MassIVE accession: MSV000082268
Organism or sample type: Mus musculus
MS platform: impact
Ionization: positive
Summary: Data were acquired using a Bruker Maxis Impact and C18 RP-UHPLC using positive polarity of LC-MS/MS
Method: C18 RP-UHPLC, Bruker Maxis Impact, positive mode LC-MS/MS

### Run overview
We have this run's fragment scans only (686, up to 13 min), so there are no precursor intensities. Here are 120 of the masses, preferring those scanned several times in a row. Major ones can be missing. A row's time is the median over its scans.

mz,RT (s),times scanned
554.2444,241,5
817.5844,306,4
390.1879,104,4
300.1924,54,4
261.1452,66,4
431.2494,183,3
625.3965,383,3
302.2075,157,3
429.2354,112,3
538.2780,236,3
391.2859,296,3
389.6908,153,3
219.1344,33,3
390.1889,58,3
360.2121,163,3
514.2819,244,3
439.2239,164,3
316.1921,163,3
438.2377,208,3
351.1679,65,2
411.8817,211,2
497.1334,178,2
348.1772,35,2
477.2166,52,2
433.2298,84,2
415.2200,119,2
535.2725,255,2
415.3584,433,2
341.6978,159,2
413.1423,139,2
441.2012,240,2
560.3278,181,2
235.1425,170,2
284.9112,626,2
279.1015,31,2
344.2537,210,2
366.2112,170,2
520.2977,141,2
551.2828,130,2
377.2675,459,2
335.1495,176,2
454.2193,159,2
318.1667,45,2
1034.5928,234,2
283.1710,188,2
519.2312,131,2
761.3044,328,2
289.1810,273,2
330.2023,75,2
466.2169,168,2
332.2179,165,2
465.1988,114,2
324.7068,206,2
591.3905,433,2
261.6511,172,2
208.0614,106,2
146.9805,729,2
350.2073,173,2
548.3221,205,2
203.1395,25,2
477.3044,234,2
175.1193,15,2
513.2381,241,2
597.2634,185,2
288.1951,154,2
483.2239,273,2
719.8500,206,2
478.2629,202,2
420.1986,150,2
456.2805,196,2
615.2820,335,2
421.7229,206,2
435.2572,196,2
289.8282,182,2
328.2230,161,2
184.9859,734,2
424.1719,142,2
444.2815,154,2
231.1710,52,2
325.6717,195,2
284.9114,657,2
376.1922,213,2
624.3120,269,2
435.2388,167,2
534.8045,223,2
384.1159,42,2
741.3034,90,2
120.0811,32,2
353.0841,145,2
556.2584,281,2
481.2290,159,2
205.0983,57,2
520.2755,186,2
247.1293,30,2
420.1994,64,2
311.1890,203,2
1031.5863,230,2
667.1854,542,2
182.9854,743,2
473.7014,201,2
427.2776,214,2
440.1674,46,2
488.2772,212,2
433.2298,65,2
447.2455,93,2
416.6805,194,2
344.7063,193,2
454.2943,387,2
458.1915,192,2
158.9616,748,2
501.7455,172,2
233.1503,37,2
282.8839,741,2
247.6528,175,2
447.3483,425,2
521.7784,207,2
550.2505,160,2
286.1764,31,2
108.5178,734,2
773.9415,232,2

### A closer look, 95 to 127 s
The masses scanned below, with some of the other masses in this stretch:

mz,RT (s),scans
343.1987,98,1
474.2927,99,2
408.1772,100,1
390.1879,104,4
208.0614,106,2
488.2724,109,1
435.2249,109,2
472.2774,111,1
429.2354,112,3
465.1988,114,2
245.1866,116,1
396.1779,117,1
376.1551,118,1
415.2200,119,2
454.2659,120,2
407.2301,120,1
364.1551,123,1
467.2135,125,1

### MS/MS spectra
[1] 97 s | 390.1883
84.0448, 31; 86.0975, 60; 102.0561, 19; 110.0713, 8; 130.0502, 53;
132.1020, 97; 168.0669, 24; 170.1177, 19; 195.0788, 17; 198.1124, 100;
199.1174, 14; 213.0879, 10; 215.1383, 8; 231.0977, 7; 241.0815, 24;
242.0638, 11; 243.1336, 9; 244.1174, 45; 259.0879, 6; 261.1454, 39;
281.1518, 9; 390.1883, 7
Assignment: Likely formula C16H27N3O8 ([M+H]+, ion C16H28N3O8+). Estimated probability 0.95.
Fragment ions:
  84.0448 = C4H6NO+
  86.0975 = C5H12N+
  102.0561 = C4H8NO2+
  110.0713 = C5H8N3+
  130.0502 = C5H8NO3+
  132.1020 = C6H14NO2+
  168.0669 = C8H10NO3+
  170.1177 = C9H16NO2+
  195.0788 = C12H9N3+•
  198.1124 = C10H16NO3+
  213.0879 = C9H13N2O4+
  215.1383 = C10H19N2O3+
  231.0977 = C9H15N2O5+
  241.0815 = C10H13N2O5+
  242.0638 = C5H12N3O8+
  243.1336 = C11H19N2O4+
  244.1174 = C11H18NO5+
  261.1454 = C11H21N2O5+
  281.1518 = C14H21N2O4+
  390.1883 = C16H28N3O8+ (precursor)
Structure candidates for C16H27N3O8 [M+H]+, most likely first:
  CC(C)CC(NC(=O)CCC(NC(=O)CCC(N)C(=O)O)C(=O)O)C(=O)O (in silico): 0.19
  other: 0.81

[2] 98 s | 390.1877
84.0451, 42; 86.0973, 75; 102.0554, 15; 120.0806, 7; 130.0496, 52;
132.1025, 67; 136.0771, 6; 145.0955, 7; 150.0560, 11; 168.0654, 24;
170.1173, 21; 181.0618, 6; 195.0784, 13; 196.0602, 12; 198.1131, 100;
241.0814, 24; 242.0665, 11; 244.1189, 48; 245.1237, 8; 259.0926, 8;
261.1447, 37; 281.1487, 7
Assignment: Likely formula C16H27N3O8 ([M+H]+, ion C16H28N3O8+). Estimated probability 0.95. Class: Carboxylic acids and derivatives.
Fragment ions:
  84.0451 = C4H6NO+
  86.0973 = C5H12N+
  102.0554 = C4H8NO2+
  130.0496 = C5H8NO3+
  132.1025 = C6H14NO2+
  136.0771 = C8H10NO+
  150.0560 = C8H8NO2+
  168.0654 = C8H10NO3+
  170.1173 = C9H16NO2+
  181.0618 = C8H9N2O3+
  195.0784 = C12H9N3+•
  196.0602 = C9H10NO4+
  198.1131 = C10H16NO3+
  241.0814 = C10H13N2O5+
  242.0665 = C10H12NO6+
  244.1189 = C11H18NO5+
  259.0926 = C10H15N2O6+
  261.1447 = C11H21N2O5+
  281.1487 = C14H21N2O4+
Structure candidates for C16H27N3O8 [M+H]+, most likely first:
  CC(C)CC(NC(=O)CCC(NC(=O)CCC(N)C(=O)O)C(=O)O)C(=O)O (in silico): 0.19
  other: 0.81

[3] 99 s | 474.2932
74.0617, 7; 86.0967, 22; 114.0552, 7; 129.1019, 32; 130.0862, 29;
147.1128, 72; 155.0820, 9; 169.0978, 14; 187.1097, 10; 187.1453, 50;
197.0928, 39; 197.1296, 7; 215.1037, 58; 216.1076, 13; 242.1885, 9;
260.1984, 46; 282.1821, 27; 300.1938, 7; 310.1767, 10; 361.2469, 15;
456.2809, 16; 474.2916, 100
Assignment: Likely formula C21H39N5O7 ([M+H]+, ion C21H40N5O7+). Estimated probability 0.98.
Fragment ions:
  86.0967 = C5H12N+
  114.0552 = C5H8NO2+
  130.0862 = C6H12NO2+
  147.1128 = C6H15N2O2+
  155.0820 = C7H11N2O2+
  169.0978 = C8H13N2O2+
  187.1097 = C11H13N3+•
  187.1453 = C9H19N2O2+
  197.0928 = C9H13N2O3+
  197.1296 = C10H17N2O2+
  215.1037 = C9H15N2O4+
  260.1984 = C12H26N3O3+
  282.1821 = C14H24N3O3+
  310.1767 = C15H24N3O4+
  456.2809 = C21H38N5O6+ loss of H2O
  474.2916 = C21H40N5O7+ (precursor)
Structure candidates for C21H39N5O7 [M+H]+, most likely first:
  CC(=O)NC(C)C(=O)NC(C(=O)NC(CC(C)C)C(=O)NC(CCCCN)C(=O)O)C(C)O (in silico): 0.13
  other: 0.87

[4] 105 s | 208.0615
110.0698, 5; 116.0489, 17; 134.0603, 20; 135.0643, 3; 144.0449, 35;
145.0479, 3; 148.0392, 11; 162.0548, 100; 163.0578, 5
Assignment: Likely formula C10H9NO4 ([M+H]+, ion C10H10NO4+). Estimated probability 1.00. Class: Indoles and derivatives.
Fragment ions:
  116.0489 = C8H6N+ loss of C2H4O4
  134.0603 = C8H8NO+ loss of C2H2O3
  144.0449 = C9H6NO+ loss of CH2O2 + H2O
  148.0392 = C8H6NO2+ loss of C2H4O2
  162.0548 = C9H8NO2+ loss of CH2O2
Structure candidates for C10H9NO4 [M+H]+, most likely first:
  2-(7-hydroxy-2-oxo-1,3-dihydroindol-3-yl)acetic acid, O=C(O)CC1C(=O)Nc2c(O)cccc21: 0.14
  2-(6-hydroxy-2-oxo-1,3-dihydroindol-3-yl)acetic acid, O=C(O)CC1C(=O)Nc2cc(O)ccc21: 0.05
  2-(5-hydroxy-2-oxo-1,3-dihydroindol-3-yl)acetic acid, O=C(O)CC1C(=O)Nc2ccc(O)cc21 (in silico): 0.03
  other: 0.78

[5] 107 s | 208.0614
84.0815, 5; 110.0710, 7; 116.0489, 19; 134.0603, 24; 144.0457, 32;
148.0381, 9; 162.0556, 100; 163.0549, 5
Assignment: Likely formula C10H9NO4 ([M+H]+, ion C10H10NO4+). Estimated probability 0.99.
Fragment ions:
  116.0489 = C8H6N+ loss of C2H4O4
  134.0603 = C8H8NO+ loss of C2H2O3
  144.0457 = C9H6NO+ loss of CH2O2 + H2O
  162.0556 = C9H8NO2+ loss of CH2O2
Structure candidates for C10H9NO4 [M+H]+, most likely first:
  2-(7-hydroxy-2-oxo-1,3-dihydroindol-3-yl)acetic acid, O=C(O)CC1C(=O)Nc2c(O)cccc21: 0.14
  2-(6-hydroxy-2-oxo-1,3-dihydroindol-3-yl)acetic acid, O=C(O)CC1C(=O)Nc2cc(O)ccc21: 0.05
  2-(5-hydroxy-2-oxo-1,3-dihydroindol-3-yl)acetic acid, O=C(O)CC1C(=O)Nc2ccc(O)cc21 (in silico): 0.03
  other: 0.78

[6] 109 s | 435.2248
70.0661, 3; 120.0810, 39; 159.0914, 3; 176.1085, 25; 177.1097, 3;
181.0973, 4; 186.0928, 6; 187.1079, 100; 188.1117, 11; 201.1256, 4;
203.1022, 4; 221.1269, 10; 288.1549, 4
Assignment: Likely formula C21H30N4O6 ([M+H]+, ion C21H31N4O6+). Estimated probability 0.99. Class: Polypeptides.
Fragment ions:
  176.1085 = C11H14NO+
  186.0928 = C12H12NO+
  187.1079 = C8H15N2O3+
Structure candidates for C21H30N4O6 [M+H]+, most likely first:
  CC(NC(=O)C1CCCN1C(=O)C(NC(=O)C(N)Cc1ccccc1)C(C)O)C(=O)O (in silico): 0.21
  other: 0.79

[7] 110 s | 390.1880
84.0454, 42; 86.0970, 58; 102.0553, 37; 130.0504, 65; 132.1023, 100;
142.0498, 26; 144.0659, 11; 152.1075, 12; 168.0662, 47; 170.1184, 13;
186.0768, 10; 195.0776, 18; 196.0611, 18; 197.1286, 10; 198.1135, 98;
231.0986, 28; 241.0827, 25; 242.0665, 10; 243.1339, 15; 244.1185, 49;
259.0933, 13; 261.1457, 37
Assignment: Likely formula C16H27N3O8 ([M+H]+, ion C16H28N3O8+). Estimated probability 0.95.
Fragment ions:
  84.0454 = C4H6NO+
  86.0970 = C5H12N+
  102.0553 = C4H8NO2+
  130.0504 = C5H8NO3+
  132.1023 = C6H14NO2+
  142.0498 = C6H8NO3+
  144.0659 = C6H10NO3+
  152.1075 = C9H14NO+
  168.0662 = C8H10NO3+
  170.1184 = C9H16NO2+
  186.0768 = C8H12NO4+
  195.0776 = C9H11N2O3+
  196.0611 = C9H10NO4+
  197.1286 = C10H17N2O2+
  198.1135 = C10H16NO3+
  231.0986 = C9H15N2O5+
  241.0827 = C10H13N2O5+
  242.0665 = C10H12NO6+
  243.1339 = C11H19N2O4+
  244.1185 = C11H18NO5+
  259.0933 = C10H15N2O6+
  261.1457 = C11H21N2O5+
Structure candidates for C16H27N3O8 [M+H]+, most likely first:
  CC(C)CC(NC(=O)CCC(NC(=O)CCC(N)C(=O)O)C(=O)O)C(=O)O (in silico): 0.19
  other: 0.81

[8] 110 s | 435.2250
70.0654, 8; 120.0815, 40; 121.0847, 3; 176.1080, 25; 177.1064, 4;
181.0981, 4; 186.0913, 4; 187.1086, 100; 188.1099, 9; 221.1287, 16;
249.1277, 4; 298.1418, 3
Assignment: Likely formula C21H30N4O6 ([M+H]+, ion C21H31N4O6+). Estimated probability 0.99. Class: Polypeptides.
Fragment ions:
  70.0654 = C4H8N+
  176.1080 = C11H14NO+
  181.0981 = C9H13N2O2+
  186.0913 = C12H12NO+
  187.1086 = C8H15N2O3+
  221.1287 = C12H17N2O2+
  249.1277 = C18H17O+
Structure candidates for C21H30N4O6 [M+H]+, most likely first:
  CC(NC(=O)C1CCCN1C(=O)C(NC(=O)C(N)Cc1ccccc1)C(C)O)C(=O)O (in silico): 0.21
  other: 0.79

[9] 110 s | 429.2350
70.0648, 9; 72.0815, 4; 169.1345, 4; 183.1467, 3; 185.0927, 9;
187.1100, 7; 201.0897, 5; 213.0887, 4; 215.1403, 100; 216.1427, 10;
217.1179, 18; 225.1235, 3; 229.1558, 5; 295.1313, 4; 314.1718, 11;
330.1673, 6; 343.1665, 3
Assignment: Likely formula C19H32N4O7 ([M+H]+, ion C19H33N4O7+). Estimated probability 0.97.
Fragment ions:
  70.0648 = C4H8N+
  169.1345 = C9H17N2O+
  185.0927 = C8H13N2O3+
  213.0887 = C9H13N2O4+
  215.1403 = C10H19N2O3+
  217.1179 = C9H17N2O4+
  229.1558 = C11H21N2O3+
  295.1313 = C14H19N2O5+
  314.1718 = C14H24N3O5+
  330.1673 = C14H24N3O6+ loss of C5H9NO
Structure candidates for C19H32N4O7 [M+H]+, most likely first:
  CC(C)C(N)C(=O)NC(CC(=O)O)C(=O)N1CCCC1C(=O)NC(C(=O)O)C(C)C (in silico): 0.16
  other: 0.84

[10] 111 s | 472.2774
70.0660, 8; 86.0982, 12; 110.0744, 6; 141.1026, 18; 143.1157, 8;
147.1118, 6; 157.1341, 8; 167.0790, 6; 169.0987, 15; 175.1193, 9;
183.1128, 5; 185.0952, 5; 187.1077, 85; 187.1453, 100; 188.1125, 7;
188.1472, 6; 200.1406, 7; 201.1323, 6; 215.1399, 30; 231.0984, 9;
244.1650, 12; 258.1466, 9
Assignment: Likely formula C21H37N5O7 ([M+H]+, ion C21H38N5O7+). Estimated probability 0.92. Class: Polypeptides.
Fragment ions:
  70.0660 = C4H8N+
  141.1026 = C7H13N2O+
  157.1341 = C8H17N2O+
  169.0987 = C8H13N2O2+
  175.1193 = C6H15N4O2+
  183.1128 = C9H15N2O2+
  187.1077 = C8H15N2O3+
  187.1453 = C9H19N2O2+
  200.1406 = C9H18N3O2+
  215.1399 = C10H19N2O3+
  231.0984 = C9H15N2O5+
  244.1650 = C11H22N3O3+
  258.1466 = C11H20N3O4+
Structure candidates for C21H37N5O7 [M+H]+, most likely first:
  CC(C)CC(NC(=O)C(N)C(C)O)C(=O)NC(C)C(=O)N1CCCC1C(=O)NC(C)C(=O)O (in silico): 0.17
  other: 0.83

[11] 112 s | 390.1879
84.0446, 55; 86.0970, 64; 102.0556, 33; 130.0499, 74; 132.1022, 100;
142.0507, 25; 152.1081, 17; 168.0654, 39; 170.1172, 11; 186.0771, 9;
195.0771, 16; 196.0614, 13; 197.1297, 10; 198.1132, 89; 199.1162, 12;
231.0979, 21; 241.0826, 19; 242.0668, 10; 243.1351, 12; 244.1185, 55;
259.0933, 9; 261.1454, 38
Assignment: Likely formula C16H27N3O8 ([M+H]+, ion C16H28N3O8+). Estimated probability 0.95.
Fragment ions:
  84.0446 = C4H6NO+
  86.0970 = C5H12N+
  102.0556 = C4H8NO2+
  130.0499 = C5H8NO3+
  132.1022 = C6H14NO2+
  142.0507 = C6H8NO3+
  152.1081 = C9H14NO+
  168.0654 = C8H10NO3+
  170.1172 = C9H16NO2+
  186.0771 = C8H12NO4+
  195.0771 = C9H11N2O3+
  196.0614 = C9H10NO4+
  197.1297 = C10H17N2O2+
  198.1132 = C10H16NO3+
  231.0979 = C9H15N2O5+
  241.0826 = C10H13N2O5+
  242.0668 = C10H12NO6+
  243.1351 = C11H19N2O4+
  244.1185 = C11H18NO5+
  259.0933 = C10H15N2O6+
  261.1454 = C11H21N2O5+
Structure candidates for C16H27N3O8 [M+H]+, most likely first:
  CC(C)CC(NC(=O)CCC(NC(=O)CCC(N)C(=O)O)C(=O)O)C(=O)O (in silico): 0.19
  other: 0.81

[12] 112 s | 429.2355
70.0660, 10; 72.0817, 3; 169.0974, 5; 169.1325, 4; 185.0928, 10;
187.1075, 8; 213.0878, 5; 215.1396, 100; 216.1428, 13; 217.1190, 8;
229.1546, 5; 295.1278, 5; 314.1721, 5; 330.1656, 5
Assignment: Likely formula C19H32N4O7 ([M+H]+, ion C19H33N4O7+). Estimated probability 0.99.
Fragment ions:
  70.0660 = C4H8N+
  169.0974 = C8H13N2O2+
  185.0928 = C8H13N2O3+
  187.1075 = C8H15N2O3+
  213.0878 = C9H13N2O4+
  215.1396 = C10H19N2O3+
  217.1190 = C9H17N2O4+
  229.1546 = C11H21N2O3+
  295.1278 = C14H19N2O5+
  314.1721 = C14H24N3O5+
  330.1656 = C14H24N3O6+ loss of C5H9NO
Structure candidates for C19H32N4O7 [M+H]+, most likely first:
  CC(C)C(N)C(=O)NC(CC(=O)O)C(=O)N1CCCC1C(=O)NC(C(=O)O)C(C)C (in silico): 0.16
  other: 0.84

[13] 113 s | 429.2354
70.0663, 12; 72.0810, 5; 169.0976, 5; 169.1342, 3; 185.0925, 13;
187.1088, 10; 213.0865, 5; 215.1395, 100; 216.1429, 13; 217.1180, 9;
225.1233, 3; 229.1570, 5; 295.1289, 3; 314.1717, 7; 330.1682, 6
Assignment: Likely formula C19H32N4O7 ([M+H]+, ion C19H33N4O7+). Estimated probability 0.99. Class: Polypeptides.
Fragment ions:
  70.0663 = C4H8N+
  72.0810 = C4H10N+
  169.0976 = C8H13N2O2+
  185.0925 = C8H13N2O3+
  187.1088 = C8H15N2O3+
  213.0865 = C9H13N2O4+
  215.1395 = C10H19N2O3+
  217.1180 = C9H17N2O4+
  314.1717 = C14H24N3O5+
Structure candidates for C19H32N4O7 [M+H]+, most likely first:
  CC(C)C(N)C(=O)NC(CC(=O)O)C(=O)N1CCCC1C(=O)NC(C(=O)O)C(C)C (in silico): 0.16
  other: 0.84

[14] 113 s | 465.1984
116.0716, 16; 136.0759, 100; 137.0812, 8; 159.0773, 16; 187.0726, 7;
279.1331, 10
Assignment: Likely formula C21H28N4O8 ([M+H]+, ion C21H29N4O8+). Estimated probability 0.99.
Fragment ions:
  116.0716 = C5H10NO2+
  136.0759 = C8H10NO+
  159.0773 = C6H11N2O3+
  187.0726 = C7H11N2O4+
  279.1331 = C14H19N2O4+

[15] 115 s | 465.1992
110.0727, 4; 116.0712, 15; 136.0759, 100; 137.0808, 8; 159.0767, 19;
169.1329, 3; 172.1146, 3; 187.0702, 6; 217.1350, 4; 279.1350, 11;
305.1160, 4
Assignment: Likely formula C21H28N4O8 ([M+H]+, ion C21H29N4O8+). Estimated probability 0.97.
Fragment ions:
  116.0712 = C5H10NO2+
  136.0759 = C8H10NO+
  159.0767 = C6H11N2O3+
  217.1350 = C13H17N2O+
  279.1350 = C14H19N2O4+

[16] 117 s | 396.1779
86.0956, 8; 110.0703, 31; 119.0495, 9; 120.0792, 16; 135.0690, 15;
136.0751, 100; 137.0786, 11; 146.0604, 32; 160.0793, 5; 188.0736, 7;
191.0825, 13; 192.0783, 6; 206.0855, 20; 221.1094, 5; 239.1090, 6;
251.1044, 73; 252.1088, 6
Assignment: Tentatively Asp-Tyr-Val, CC(C)C(NC(=O)C(Cc1ccc(O)cc1)NC(=O)C(N)CC(=O)O)C(=O)O or a related isomer (C18H25N3O7, [M+H]+). Estimated probability 0.66.
Fragment ions:
  86.0956 = C5H12N+
  119.0495 = C8H7O+
  135.0690 = C8H9NO+•
  136.0751 = C8H10NO+
  146.0604 = C9H8NO+
  191.0825 = C10H11N2O2+
  206.0855 = C14H10N2+•
  221.1094 = C15H13N2+
  251.1044 = C12H15N2O4+

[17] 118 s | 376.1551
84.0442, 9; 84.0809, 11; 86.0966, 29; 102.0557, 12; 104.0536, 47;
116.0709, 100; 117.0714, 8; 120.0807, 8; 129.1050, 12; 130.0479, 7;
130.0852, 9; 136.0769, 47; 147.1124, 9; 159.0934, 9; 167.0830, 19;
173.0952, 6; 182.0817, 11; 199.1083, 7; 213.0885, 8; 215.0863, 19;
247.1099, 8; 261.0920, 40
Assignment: Tentatively Glu-Met-Pro, CSCCC(NC(=O)C(N)CCC(=O)O)C(=O)N1CCCC1C(=O)O or a related isomer (C15H25N3O6S, [M+H]+). Estimated probability 0.50. Class: Carboxylic acids and derivatives.
Fragment ions:
  84.0442 = C4H6NO+
  84.0809 = C5H10N+
  86.0966 = C5H12N+
  102.0557 = C4H8NO2+
  104.0536 = C4H10NS+
  116.0709 = C5H10NO2+
  136.0769 = C8H10NO+
  147.1124 = C6H15N2O2+
  167.0830 = C8H11N2O2+
  182.0817 = C9H12NO3+
  199.1083 = C9H15N2O3+
  213.0885 = C9H13N2O4+
  215.0863 = C9H15N2O2S+
  247.1099 = C13H15N2O3+
  261.0920 = C10H17N2O4S+

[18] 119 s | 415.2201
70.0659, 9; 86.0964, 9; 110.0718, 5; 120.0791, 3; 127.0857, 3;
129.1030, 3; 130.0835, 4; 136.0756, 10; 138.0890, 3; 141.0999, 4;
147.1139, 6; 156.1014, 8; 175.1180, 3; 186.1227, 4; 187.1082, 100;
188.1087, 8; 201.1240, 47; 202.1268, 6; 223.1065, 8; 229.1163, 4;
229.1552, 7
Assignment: Likely formula C18H30N4O7 ([M+H]+, ion C18H31N4O7+). Estimated probability 0.96.
Fragment ions:
  70.0659 = C4H8N+
  86.0964 = C5H12N+
  110.0718 = C5H8N3+
  136.0756 = C8H10NO+
  147.1139 = C6H15N2O2+
  156.1014 = C8H14NO2+
  187.1082 = C8H15N2O3+
  201.1240 = C9H17N2O3+
  229.1163 = C5H17N4O6+
  229.1552 = C11H21N2O3+
Structure candidates for C18H30N4O7 [M+H]+, most likely first:
  CCC(C)C(NC(=O)C(N)CC(=O)O)C(=O)N1CCCC1C(=O)NC(C)C(=O)O (in silico): 0.08
  CC(C)CC(NC(=O)C(N)CC(=O)O)C(=O)N1CCCC1C(=O)NC(C)C(=O)O (in silico): 0.04
  other: 0.88

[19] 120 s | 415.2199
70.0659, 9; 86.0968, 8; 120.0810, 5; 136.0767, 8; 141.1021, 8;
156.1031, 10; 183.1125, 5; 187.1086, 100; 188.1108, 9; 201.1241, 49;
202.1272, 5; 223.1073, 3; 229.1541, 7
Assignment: Likely formula C18H30N4O7 ([M+H]+, ion C18H31N4O7+). Estimated probability 0.98.
Fragment ions:
  70.0659 = C4H8N+
  86.0968 = C5H12N+
  136.0767 = C8H10NO+
  141.1021 = C7H13N2O+
  156.1031 = C8H14NO2+
  183.1125 = C9H15N2O2+
  187.1086 = C8H15N2O3+
  201.1241 = C9H17N2O3+
  229.1541 = C11H21N2O3+
Structure candidates for C18H30N4O7 [M+H]+, most likely first:
  CCC(C)C(NC(=O)C(N)CC(=O)O)C(=O)N1CCCC1C(=O)NC(C)C(=O)O (in silico): 0.08
  CC(C)CC(NC(=O)C(N)CC(=O)O)C(=O)N1CCCC1C(=O)NC(C)C(=O)O (in silico): 0.04
  other: 0.88

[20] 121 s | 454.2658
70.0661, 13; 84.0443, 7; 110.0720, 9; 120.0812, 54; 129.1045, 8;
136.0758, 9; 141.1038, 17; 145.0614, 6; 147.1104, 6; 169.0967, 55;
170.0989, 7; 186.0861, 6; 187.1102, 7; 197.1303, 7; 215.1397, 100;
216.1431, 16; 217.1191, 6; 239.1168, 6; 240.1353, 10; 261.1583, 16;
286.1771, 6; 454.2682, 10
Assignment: Small ions: 84.0443 C4H6NO+, 70.0661 C4H8N+.

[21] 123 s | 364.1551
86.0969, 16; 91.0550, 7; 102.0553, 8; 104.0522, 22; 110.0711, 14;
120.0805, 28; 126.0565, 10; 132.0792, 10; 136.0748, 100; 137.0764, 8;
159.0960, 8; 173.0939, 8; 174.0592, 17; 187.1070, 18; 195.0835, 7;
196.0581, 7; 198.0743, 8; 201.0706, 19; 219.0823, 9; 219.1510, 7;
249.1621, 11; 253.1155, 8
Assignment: Ion formula probably C14H26N3O6S+. The call may need more than this one scan. Estimated probability 0.53.
Fragment ions:
  86.0969 = C5H12N+
  91.0550 = C7H7+
  102.0553 = C4H8NO2+
  104.0522 = C4H10NS+
  110.0711 = C5H8N3+
  159.0960 = C7H15N2S+
  174.0592 = C7H12NO2S+
  187.1070 = C8H15N2O3+
  195.0835 = C11H15OS+
  196.0581 = C4H10N3O6+
  201.0706 = C8H13N2O2S+
  219.1510 = C13H19N2O+
  249.1621 = C11H25N2O2S+

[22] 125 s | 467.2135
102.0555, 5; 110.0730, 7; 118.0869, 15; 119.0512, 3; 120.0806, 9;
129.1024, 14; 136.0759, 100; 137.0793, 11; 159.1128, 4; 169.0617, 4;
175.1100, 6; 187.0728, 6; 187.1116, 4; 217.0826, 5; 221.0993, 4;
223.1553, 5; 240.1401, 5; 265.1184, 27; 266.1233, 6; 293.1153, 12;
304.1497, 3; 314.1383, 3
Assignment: Likely formula C21H30N4O8 ([M+H]+, ion C21H31N4O8+). Estimated probability 0.97.
Fragment ions:
  102.0555 = C4H8NO2+
  118.0869 = C5H12NO2+
  136.0759 = C8H10NO+
  169.0617 = C7H9N2O3+
  187.0728 = C7H11N2O4+
  187.1116 = C13H15O+
  217.0826 = C8H13N2O5+
  240.1401 = C16H18NO+
  265.1184 = C13H17N2O4+
  293.1153 = C14H17N2O5+
Structure candidates for C21H30N4O8 [M+H]+, most likely first:
  CC(C)C(NC(=O)CNC(=O)C(CCC(=O)O)NC(=O)C(N)Cc1ccc(O)cc1)C(=O)O (in silico): 0.22
  other: 0.78

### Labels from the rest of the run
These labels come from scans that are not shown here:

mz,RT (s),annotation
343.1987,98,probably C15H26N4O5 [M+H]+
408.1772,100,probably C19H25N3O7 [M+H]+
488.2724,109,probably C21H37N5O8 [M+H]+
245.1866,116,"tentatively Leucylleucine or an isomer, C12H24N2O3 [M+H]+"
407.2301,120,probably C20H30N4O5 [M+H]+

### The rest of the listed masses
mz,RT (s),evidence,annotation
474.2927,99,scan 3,probably C21H39N5O7 [M+H]+
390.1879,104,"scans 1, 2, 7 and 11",probably C16H27N3O8 [M+H]+
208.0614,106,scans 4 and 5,probably C10H9NO4 [M+H]+
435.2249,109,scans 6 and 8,probably C21H30N4O6 [M+H]+
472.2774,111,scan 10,probably C21H37N5O7 [M+H]+
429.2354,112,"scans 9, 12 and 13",probably C19H32N4O7 [M+H]+
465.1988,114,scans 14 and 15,probably C21H28N4O8 [M+H]+
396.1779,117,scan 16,"tentatively Asp-Tyr-Val or an isomer, C18H25N3O7 [M+H]+"
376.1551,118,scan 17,"tentatively Glu-Met-Pro or an isomer, C15H25N3O6S [M+H]+"
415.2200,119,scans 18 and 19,probably C18H30N4O7 [M+H]+
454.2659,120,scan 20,no label
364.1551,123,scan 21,tentatively C14H26N3O6S+
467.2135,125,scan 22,probably C21H30N4O8 [M+H]+